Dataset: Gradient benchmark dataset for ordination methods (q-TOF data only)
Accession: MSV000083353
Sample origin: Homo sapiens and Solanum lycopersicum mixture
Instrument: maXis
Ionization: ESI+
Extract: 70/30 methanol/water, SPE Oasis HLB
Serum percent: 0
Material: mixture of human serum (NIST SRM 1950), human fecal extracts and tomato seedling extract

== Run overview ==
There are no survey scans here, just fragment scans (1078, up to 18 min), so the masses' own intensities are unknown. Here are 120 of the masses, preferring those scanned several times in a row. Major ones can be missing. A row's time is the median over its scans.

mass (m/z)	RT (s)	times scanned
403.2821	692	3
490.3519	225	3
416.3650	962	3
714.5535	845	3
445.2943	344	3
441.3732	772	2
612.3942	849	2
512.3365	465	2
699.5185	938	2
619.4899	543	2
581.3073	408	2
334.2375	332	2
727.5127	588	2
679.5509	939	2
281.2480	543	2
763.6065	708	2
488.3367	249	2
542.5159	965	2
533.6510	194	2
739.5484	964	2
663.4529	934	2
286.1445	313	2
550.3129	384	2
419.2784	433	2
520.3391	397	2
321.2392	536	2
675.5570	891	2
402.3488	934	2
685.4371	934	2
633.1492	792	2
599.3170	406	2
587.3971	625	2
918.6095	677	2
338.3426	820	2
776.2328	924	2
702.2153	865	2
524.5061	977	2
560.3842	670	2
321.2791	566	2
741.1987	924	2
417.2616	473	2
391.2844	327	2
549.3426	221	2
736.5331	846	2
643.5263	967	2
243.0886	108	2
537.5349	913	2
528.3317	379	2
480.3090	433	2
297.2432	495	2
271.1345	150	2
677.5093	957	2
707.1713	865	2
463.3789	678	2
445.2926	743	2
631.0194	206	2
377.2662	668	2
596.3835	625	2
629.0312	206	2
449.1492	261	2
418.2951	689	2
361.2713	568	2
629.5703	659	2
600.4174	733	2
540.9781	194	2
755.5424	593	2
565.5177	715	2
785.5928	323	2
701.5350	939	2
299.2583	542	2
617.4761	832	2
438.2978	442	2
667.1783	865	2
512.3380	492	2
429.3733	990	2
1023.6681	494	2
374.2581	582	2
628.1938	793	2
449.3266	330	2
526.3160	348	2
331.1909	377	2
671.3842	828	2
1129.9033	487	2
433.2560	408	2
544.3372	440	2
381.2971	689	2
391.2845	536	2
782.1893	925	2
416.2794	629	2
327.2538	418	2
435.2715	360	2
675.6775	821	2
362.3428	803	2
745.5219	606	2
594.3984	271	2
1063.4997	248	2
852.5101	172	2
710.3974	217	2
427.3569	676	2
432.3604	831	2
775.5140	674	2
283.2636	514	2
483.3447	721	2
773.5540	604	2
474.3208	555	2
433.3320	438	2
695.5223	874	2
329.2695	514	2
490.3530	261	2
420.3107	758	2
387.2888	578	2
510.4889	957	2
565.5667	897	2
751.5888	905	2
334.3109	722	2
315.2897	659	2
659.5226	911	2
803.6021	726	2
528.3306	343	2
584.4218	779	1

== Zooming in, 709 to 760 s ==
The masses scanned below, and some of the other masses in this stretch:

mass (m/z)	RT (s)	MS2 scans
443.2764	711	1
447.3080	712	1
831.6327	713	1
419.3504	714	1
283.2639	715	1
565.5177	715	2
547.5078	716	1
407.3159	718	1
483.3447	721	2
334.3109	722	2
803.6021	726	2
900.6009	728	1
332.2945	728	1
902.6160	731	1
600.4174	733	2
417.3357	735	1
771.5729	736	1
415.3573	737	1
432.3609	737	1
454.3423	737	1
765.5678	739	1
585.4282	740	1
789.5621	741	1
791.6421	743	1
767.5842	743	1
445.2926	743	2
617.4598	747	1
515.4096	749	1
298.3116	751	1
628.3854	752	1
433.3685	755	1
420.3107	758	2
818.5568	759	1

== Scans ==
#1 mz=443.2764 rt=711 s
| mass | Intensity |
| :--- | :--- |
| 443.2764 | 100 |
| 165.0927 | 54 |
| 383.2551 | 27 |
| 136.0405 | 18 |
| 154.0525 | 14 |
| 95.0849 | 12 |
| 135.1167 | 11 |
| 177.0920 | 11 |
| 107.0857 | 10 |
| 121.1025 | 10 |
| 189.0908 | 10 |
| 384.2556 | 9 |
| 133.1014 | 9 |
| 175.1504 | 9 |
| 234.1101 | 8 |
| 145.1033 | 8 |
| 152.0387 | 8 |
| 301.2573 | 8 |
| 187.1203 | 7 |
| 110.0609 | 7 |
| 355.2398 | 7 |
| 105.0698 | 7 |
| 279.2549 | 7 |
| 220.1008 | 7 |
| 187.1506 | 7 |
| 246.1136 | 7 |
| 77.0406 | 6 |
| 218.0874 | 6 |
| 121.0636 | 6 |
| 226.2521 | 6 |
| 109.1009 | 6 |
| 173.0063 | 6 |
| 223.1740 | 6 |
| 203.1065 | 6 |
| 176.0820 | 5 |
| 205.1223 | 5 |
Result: Ion formula probably C25H40NaO5+. This scan alone may not settle the call.

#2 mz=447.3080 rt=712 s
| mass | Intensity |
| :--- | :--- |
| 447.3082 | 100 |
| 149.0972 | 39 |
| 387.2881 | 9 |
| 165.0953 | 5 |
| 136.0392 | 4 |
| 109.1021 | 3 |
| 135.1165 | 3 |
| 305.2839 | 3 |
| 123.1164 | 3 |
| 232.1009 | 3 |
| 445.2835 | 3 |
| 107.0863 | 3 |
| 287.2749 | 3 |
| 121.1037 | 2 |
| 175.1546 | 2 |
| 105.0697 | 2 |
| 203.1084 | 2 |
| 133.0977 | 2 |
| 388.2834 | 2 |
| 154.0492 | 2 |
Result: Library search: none. No formula scored well. Mass differences fit C2H4O2 to 387.2881. Small ions: 133.0977 C5H13N2O2+, 109.1021 C8H13+, 107.0863 C8H11+, 105.0697 C8H9+.

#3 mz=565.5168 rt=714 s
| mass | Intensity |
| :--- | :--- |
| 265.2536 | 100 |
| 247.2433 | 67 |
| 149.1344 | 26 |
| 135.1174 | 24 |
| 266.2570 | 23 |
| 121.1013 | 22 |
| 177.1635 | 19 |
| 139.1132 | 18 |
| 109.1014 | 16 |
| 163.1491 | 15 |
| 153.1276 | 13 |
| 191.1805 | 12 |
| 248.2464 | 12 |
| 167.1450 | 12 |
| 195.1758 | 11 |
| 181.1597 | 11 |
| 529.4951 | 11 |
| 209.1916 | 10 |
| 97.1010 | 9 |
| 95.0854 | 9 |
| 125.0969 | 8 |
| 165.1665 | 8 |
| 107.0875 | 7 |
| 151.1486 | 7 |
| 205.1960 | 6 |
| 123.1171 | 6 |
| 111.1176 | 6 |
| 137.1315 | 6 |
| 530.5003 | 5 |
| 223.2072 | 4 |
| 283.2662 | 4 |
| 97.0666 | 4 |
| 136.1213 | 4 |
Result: Ion formula C36H69O4+; adduct and structure open. Estimated probability 1.00. Likely class: Fatty Acyls.
Peak assignments: 95.0854 C7H11+ | 97.1010 C7H13+ | 109.1014 C8H13+ | 111.1176 C8H15+ | 121.1013 C9H13+ | 123.1171 C9H15+ | 125.0969 C8H13O+ | 135.1174 C10H15+ | 139.1132 C9H15O+ | 149.1344 C11H17+ | 151.1486 C11H19+ | 153.1276 C10H17O+ | 163.1491 C12H19+ | 167.1450 C11H19O+ | 181.1597 C12H21O+ | 191.1805 C14H23+ | 195.1758 C13H23O+ | 205.1960 C15H25+ | 209.1916 C14H25O+ | 223.2072 C15H27O+ | 247.2433 C18H31+ | 265.2536 C18H33O+ | 283.2662 C18H35O2+

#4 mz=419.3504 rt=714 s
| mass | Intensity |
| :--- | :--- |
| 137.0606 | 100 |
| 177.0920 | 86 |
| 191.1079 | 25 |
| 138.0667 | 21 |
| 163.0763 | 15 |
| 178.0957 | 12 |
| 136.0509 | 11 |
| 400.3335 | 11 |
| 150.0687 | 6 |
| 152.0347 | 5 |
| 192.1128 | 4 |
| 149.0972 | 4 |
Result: Tentatively Cc1cc(O)cc2c1OC(C)(CCCC(C)CCCC(C)CCCC(C)CO)CC2 or a related isomer (C27H46O3, [M+H]+). Estimated probability 0.52. Likely class: Prenol lipids.
Possible structures for C27H46O3 [M+H]+ (probability): Cc1cc(O)cc2c1OC(C)(CCCC(C)CCCC(C)CCCC(C)CO)CC2, p=49% | none of these, p=51%
Peak assignments: 137.0606 C8H9O2+ | 149.0972 C10H13O+ | 163.0763 C10H11O2+ | 177.0920 C11H13O2+ | 191.1079 C12H15O2+ | 400.3335 C27H44O2+•

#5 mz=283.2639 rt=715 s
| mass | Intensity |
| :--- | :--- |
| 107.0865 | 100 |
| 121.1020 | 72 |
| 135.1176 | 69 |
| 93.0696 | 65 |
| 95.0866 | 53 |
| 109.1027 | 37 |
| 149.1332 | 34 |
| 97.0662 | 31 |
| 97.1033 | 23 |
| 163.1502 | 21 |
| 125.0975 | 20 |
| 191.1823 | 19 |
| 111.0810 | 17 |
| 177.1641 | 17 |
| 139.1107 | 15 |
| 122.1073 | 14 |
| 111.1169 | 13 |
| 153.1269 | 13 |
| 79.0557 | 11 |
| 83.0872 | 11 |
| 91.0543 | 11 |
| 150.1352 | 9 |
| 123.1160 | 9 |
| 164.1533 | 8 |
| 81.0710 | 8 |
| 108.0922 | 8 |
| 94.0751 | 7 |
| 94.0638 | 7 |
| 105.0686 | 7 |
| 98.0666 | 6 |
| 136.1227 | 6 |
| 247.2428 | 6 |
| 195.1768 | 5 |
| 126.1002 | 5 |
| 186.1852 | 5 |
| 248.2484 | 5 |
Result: Ion C18H35O2+, likely [M+H]+ of C18H34O2; structure open. Estimated probability 0.86. Likely class: Fatty Acyls.
Peak assignments: 79.0557 C6H7+ | 81.0710 C6H9+ | 91.0543 C7H7+ | 93.0696 C7H9+ | 95.0866 C7H11+ (loss of C11H24O2) | 97.0662 C6H9O+ (loss of C12H26O) | 107.0865 C8H11+ | 109.1027 C8H13+ (loss of C10H22O2) | 111.0810 C7H11O+ (loss of C11H24O) | 111.1169 C8H15+ (loss of C10H20O2) | 121.1020 C9H13+ | 125.0975 C8H13O+ (loss of C10H22O) | 135.1176 C10H15+ | 149.1332 C11H17+ | 247.2428 C18H31+ (loss of 2 H2O)

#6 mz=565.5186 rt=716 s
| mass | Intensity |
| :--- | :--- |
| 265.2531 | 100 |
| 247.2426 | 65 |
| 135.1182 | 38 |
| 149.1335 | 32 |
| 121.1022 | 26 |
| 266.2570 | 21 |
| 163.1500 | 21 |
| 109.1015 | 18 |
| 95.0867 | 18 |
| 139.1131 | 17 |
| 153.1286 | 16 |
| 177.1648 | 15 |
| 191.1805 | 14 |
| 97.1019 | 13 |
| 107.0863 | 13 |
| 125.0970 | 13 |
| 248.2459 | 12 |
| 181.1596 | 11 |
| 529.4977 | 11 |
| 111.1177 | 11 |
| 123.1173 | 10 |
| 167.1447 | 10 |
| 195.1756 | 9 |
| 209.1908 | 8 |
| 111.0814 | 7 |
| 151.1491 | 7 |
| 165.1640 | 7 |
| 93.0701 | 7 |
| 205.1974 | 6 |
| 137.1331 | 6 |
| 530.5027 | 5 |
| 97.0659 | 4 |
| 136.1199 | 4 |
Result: Ion formula C36H69O4+; adduct and structure open. Estimated probability 1.00. Likely class: Fatty Acyls.
Peak assignments: 93.0701 C7H9+ | 95.0867 C7H11+ | 97.0659 C6H9O+ | 97.1019 C7H13+ | 107.0863 C8H11+ | 109.1015 C8H13+ | 111.0814 C7H11O+ | 111.1177 C8H15+ | 121.1022 C9H13+ | 123.1173 C9H15+ | 125.0970 C8H13O+ | 135.1182 C10H15+ | 137.1331 C10H17+ | 139.1131 C9H15O+ | 149.1335 C11H17+ | 151.1491 C11H19+ | 153.1286 C10H17O+ | 163.1500 C12H19+ | 165.1640 C12H21+ | 167.1447 C11H19O+ | 177.1648 C13H21+ | 181.1596 C12H21O+ | 191.1805 C14H23+ | 195.1756 C13H23O+ | 205.1974 C15H25+ | 209.1908 C14H25O+ | 247.2426 C18H31+ | 265.2531 C18H33O+ | 529.4977 C36H65O2+ (loss of 2 H2O)

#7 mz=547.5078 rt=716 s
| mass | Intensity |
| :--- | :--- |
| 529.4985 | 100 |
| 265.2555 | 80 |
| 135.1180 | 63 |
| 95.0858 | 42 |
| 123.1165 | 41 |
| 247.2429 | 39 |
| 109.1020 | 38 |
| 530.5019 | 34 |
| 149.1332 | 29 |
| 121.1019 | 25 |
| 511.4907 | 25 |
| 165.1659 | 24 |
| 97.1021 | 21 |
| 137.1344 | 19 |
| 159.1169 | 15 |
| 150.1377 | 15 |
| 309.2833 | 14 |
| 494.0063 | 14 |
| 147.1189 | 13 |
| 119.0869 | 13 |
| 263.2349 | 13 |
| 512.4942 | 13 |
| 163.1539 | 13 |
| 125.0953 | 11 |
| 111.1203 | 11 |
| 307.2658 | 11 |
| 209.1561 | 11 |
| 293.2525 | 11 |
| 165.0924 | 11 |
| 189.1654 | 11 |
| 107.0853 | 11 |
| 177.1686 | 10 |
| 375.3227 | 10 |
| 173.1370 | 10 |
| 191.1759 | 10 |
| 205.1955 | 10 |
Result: Ion C36H67O3+, likely [M+H]+ of C36H66O3; structure open. Estimated probability 0.73.
Peak assignments: 95.0858 C7H11+ | 97.1021 C7H13+ | 107.0853 C8H11+ | 109.1020 C8H13+ | 119.0869 C9H11+ | 121.1019 C9H13+ | 123.1165 C9H15+ | 135.1180 C10H15+ | 149.1332 C11H17+ | 159.1169 C12H15+ | 165.0924 C10H13O2+ | 189.1654 C14H21+ | 205.1955 C15H25+ | 209.1561 C13H21O2+ | 247.2429 C18H31+ | 265.2555 C18H33O+ | 307.2658 C20H35O2+ | 511.4907 C36H63O+ (loss of 2 H2O) | 529.4985 C36H65O2+ (loss of H2O)

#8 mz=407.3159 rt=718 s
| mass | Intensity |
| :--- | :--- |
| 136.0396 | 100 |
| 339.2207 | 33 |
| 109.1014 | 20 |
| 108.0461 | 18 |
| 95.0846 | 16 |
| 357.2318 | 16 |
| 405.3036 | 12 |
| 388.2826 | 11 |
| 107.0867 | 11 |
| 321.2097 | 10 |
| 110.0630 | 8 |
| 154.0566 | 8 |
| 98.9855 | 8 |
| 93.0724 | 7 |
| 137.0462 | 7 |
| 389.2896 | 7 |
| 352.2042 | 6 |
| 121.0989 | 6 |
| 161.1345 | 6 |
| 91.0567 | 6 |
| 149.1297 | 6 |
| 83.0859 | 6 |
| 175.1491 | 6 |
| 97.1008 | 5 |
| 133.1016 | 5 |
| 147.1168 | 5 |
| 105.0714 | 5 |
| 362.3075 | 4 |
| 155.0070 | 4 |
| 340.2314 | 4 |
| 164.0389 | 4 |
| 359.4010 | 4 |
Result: Ion formula probably C25H43O4+. This ion alone may not settle the call. Much of the strong signal is not assigned to this ion.

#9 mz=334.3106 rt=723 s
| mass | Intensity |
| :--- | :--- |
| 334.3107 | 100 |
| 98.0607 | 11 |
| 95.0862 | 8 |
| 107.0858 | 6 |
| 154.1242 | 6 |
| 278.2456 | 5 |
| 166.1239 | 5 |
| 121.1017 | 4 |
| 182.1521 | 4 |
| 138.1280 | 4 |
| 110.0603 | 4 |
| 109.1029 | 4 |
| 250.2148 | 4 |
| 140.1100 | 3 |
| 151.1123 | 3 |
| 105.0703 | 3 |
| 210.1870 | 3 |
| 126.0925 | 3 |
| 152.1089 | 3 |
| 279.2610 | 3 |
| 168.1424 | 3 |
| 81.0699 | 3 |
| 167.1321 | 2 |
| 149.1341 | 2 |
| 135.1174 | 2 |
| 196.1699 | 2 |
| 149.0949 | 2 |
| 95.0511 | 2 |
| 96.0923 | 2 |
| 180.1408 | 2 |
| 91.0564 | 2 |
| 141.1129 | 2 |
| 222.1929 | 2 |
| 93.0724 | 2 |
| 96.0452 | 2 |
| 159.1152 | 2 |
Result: Ion formula probably C22H40NO+. Estimated probability 0.77.
Peak assignments: 81.0699 C6H9+ | 95.0862 C7H11+ | 96.0452 C5H6NO+ | 98.0607 C5H8NO+ | 105.0703 C8H9+ | 107.0858 C8H11+ | 109.1029 C8H13+ | 110.0603 C6H8NO+ | 121.1017 C9H13+ | 126.0925 C7H12NO+ | 135.1174 C10H15+ (loss of C12H25NO) | 138.1280 C9H16N+ (loss of C13H24O) | 149.1341 C11H17+ (loss of C11H23NO) | 151.1123 C10H15O+ (loss of C12H25N) | 152.1089 C9H14NO+ (loss of C13H26) | 154.1242 C9H16NO+ (loss of C13H24) | 166.1239 C10H16NO+ (loss of C12H24) | 196.1699 C12H22NO+ (loss of C10H18) | 210.1870 C13H24NO+ (loss of C9H16) | 334.3107 C22H40NO+ (precursor)

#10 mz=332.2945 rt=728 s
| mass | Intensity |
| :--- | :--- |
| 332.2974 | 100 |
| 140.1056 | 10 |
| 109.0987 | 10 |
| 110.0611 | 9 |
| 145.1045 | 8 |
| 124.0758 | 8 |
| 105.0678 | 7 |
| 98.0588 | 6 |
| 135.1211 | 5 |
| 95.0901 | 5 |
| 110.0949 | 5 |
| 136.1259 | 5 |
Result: Ion formula probably C22H38NO+.

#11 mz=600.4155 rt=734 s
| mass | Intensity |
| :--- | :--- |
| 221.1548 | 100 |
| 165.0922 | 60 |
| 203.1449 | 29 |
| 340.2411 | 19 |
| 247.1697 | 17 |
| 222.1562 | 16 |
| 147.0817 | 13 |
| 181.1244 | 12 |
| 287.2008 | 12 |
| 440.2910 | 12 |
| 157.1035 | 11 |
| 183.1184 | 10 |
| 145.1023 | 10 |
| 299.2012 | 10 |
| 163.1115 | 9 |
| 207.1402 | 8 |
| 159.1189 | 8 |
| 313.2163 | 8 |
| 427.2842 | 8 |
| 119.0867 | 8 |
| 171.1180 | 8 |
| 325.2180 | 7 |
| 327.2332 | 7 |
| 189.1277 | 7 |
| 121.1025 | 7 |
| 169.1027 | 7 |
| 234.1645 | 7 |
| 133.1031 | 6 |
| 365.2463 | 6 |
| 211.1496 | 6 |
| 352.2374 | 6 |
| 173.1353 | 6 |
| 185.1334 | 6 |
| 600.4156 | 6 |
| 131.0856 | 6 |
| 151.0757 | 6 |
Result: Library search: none. No formula scored well. Small ions: 171.1180 C13H15+, 169.1027 C13H13+, 145.1023 C11H13+, 131.0856 C10H11+, 121.1025 C9H13+, 119.0867 C9H11+.

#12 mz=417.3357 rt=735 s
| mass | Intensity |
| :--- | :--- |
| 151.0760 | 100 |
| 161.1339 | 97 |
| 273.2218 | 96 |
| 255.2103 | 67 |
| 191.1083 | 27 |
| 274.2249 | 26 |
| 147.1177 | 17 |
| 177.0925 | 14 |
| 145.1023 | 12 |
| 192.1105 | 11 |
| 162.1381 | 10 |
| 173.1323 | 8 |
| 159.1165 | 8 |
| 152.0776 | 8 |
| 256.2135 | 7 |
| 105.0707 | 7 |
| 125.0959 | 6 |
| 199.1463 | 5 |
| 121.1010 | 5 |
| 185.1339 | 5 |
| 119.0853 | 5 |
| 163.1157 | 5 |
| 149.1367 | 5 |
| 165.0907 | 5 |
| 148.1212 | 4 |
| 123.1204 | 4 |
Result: Tentatively Tigogenin, CC1CCC2(OC1)OC1CC3C4CCC5CC(O)CCC5(C)C4CCC3(C)C1C2C or a related isomer (C27H44O3, [M+H]+). This scan alone may not settle the call. Estimated probability 0.59.
Possible structures for C27H44O3 [M+H]+ (probability): Tigogenin, CC1CCC2(OC1)OC1CC3C4CCC5CC(O)CCC5(C)C4CCC3(C)C1C2C, p=27% | CC1CCC2(OC1)OC1CC3C4CCC5CCC(O)CC5(C)C4CCC3(C)C1C2C, p=15% | CC1CCC2(OC1)OC1CC3C4CCC5CCCCC5(C)C4CC(O)C3(C)C1C2C, p=5% | CC1=C(CCC(C)CO)OC2CC3C4CCC5CC(O)CCC5(C)C4CCC3(C)C12, p=4% | none of these, p=49%
Peak assignments: 105.0707 C8H9+ | 119.0853 C9H11+ | 121.1010 C9H13+ | 125.0959 C8H13O+ | 145.1023 C11H13+ | 147.1177 C11H15+ | 151.0760 C9H11O2+ | 161.1339 C12H17+ | 177.0925 C11H13O2+ | 185.1339 C14H17+ | 191.1083 C12H15O2+ | 273.2218 C19H29O+ (loss of C8H16O2)

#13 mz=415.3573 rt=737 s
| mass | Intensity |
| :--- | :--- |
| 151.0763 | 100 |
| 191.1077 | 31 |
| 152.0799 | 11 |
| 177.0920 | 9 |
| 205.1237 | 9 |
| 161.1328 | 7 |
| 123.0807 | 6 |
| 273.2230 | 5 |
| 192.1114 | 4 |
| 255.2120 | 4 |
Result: Ion C28H47O2+, likely [M+H]+ of C28H46O2; structure open. Estimated probability 0.70. Likely class: Prenol lipids.
Possible structures for C28H46O2 [M+H]+ (probability): CC(C)=CCCC(C)CCCC(C)CCCC1(C)CCc2cc(O)c(C)c(C)c2O1, p=25% | CC(C)=CCCC(C)CCCC(C)CCCC1(C)CCc2c(C)c(O)cc(C)c2O1, p=13% | none of these, p=62%
Peak assignments: 123.0807 C8H11O+ | 151.0763 C9H11O2+ | 161.1328 C12H17+ | 177.0920 C11H13O2+ | 191.1077 C12H15O2+ | 205.1237 C13H17O2+ | 255.2120 C19H27+ (loss of C9H20O2) | 273.2230 C19H29O+ (loss of C9H18O)

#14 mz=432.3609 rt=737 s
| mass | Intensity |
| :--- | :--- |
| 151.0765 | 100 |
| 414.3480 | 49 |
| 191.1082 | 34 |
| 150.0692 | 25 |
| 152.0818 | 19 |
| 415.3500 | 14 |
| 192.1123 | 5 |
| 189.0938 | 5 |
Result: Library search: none. Formula candidates: C26H46N3O2+ 0.51. Top candidate: [M+H]+ of C26H45N3O2. Under C26H46N3O2+: assigned ions: 414.3480 C26H44N3O+, 191.1082 C12H15O2+, 151.0765 C9H11O2+.

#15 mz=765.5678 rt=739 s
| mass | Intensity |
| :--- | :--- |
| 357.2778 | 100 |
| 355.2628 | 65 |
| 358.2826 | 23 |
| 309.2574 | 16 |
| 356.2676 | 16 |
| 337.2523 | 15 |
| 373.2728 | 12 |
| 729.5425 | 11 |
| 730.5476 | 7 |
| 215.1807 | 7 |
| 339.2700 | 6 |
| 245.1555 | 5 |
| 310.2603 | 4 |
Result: Ion formula probably C48H77O7+.

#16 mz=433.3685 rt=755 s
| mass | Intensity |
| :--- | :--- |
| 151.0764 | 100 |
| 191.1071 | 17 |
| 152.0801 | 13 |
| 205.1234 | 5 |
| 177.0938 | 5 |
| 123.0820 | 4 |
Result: Ion C28H49O3+, likely [M+H]+ of C28H48O3; structure open. Estimated probability 0.96. Likely class: Prenol lipids.
Peak assignments: 123.0820 C8H11O+ | 151.0764 C9H11O2+ | 191.1071 C12H15O2+ | 205.1234 C13H17O2+

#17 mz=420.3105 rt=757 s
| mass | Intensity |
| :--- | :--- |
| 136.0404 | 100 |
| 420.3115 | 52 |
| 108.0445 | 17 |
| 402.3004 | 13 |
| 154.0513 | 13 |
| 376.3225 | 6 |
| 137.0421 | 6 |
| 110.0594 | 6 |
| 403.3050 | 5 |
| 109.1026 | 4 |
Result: Ion formula C25H42NO4+; adduct and structure open. Estimated probability 1.00. Likely class: Benzene and substituted derivatives.
Peak assignments: 108.0445 C6H6NO+ | 109.1026 C8H13+ | 136.0404 C7H6NO2+ | 154.0513 C7H8NO3+ | 376.3225 C24H42NO2+ (loss of CO2) | 402.3004 C25H40NO3+ (loss of H2O) | 420.3115 C25H42NO4+ (precursor)

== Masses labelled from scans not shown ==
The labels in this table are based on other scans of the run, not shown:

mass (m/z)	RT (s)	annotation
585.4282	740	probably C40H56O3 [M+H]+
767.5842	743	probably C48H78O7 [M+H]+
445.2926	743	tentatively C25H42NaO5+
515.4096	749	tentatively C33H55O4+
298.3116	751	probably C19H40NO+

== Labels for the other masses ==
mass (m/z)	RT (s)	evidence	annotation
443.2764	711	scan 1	tentatively C25H40NaO5+
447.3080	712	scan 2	no label
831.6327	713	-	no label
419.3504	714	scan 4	tentatively Cc1cc(O)cc2c1OC(C)(CCCC(C)CCCC(C)CCCC(C)CO)CC2 or an isomer, C27H46O3 [M+H]+
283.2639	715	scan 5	probably C18H34O2 [M+H]+
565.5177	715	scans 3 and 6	C36H69O4+
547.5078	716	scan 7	probably C36H66O3 [M+H]+
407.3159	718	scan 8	tentatively C25H43O4+ (the spectrum may be mixed)
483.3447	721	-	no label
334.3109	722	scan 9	tentatively C22H40NO+
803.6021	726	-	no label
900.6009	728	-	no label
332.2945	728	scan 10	tentatively C22H38NO+
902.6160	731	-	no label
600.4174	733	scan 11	no label
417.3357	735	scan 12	tentatively Tigogenin or an isomer, C27H44O3 [M+H]+
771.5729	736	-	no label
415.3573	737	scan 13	probably C28H46O2 [M+H]+
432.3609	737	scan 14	no label
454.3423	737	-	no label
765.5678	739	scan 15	tentatively C48H77O7+
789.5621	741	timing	probably [M+Na]+ of the molecule that gives 767.5842 (C48H78O7)
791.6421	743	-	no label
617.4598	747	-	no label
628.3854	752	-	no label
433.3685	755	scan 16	probably C28H48O3 [M+H]+
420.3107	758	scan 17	C25H42NO4+
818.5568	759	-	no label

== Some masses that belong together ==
- At 743 s, 2 masses probably come from one molecule, C48H78O7: 767.5842 [M+H]+ and 789.5621 [M+Na]+.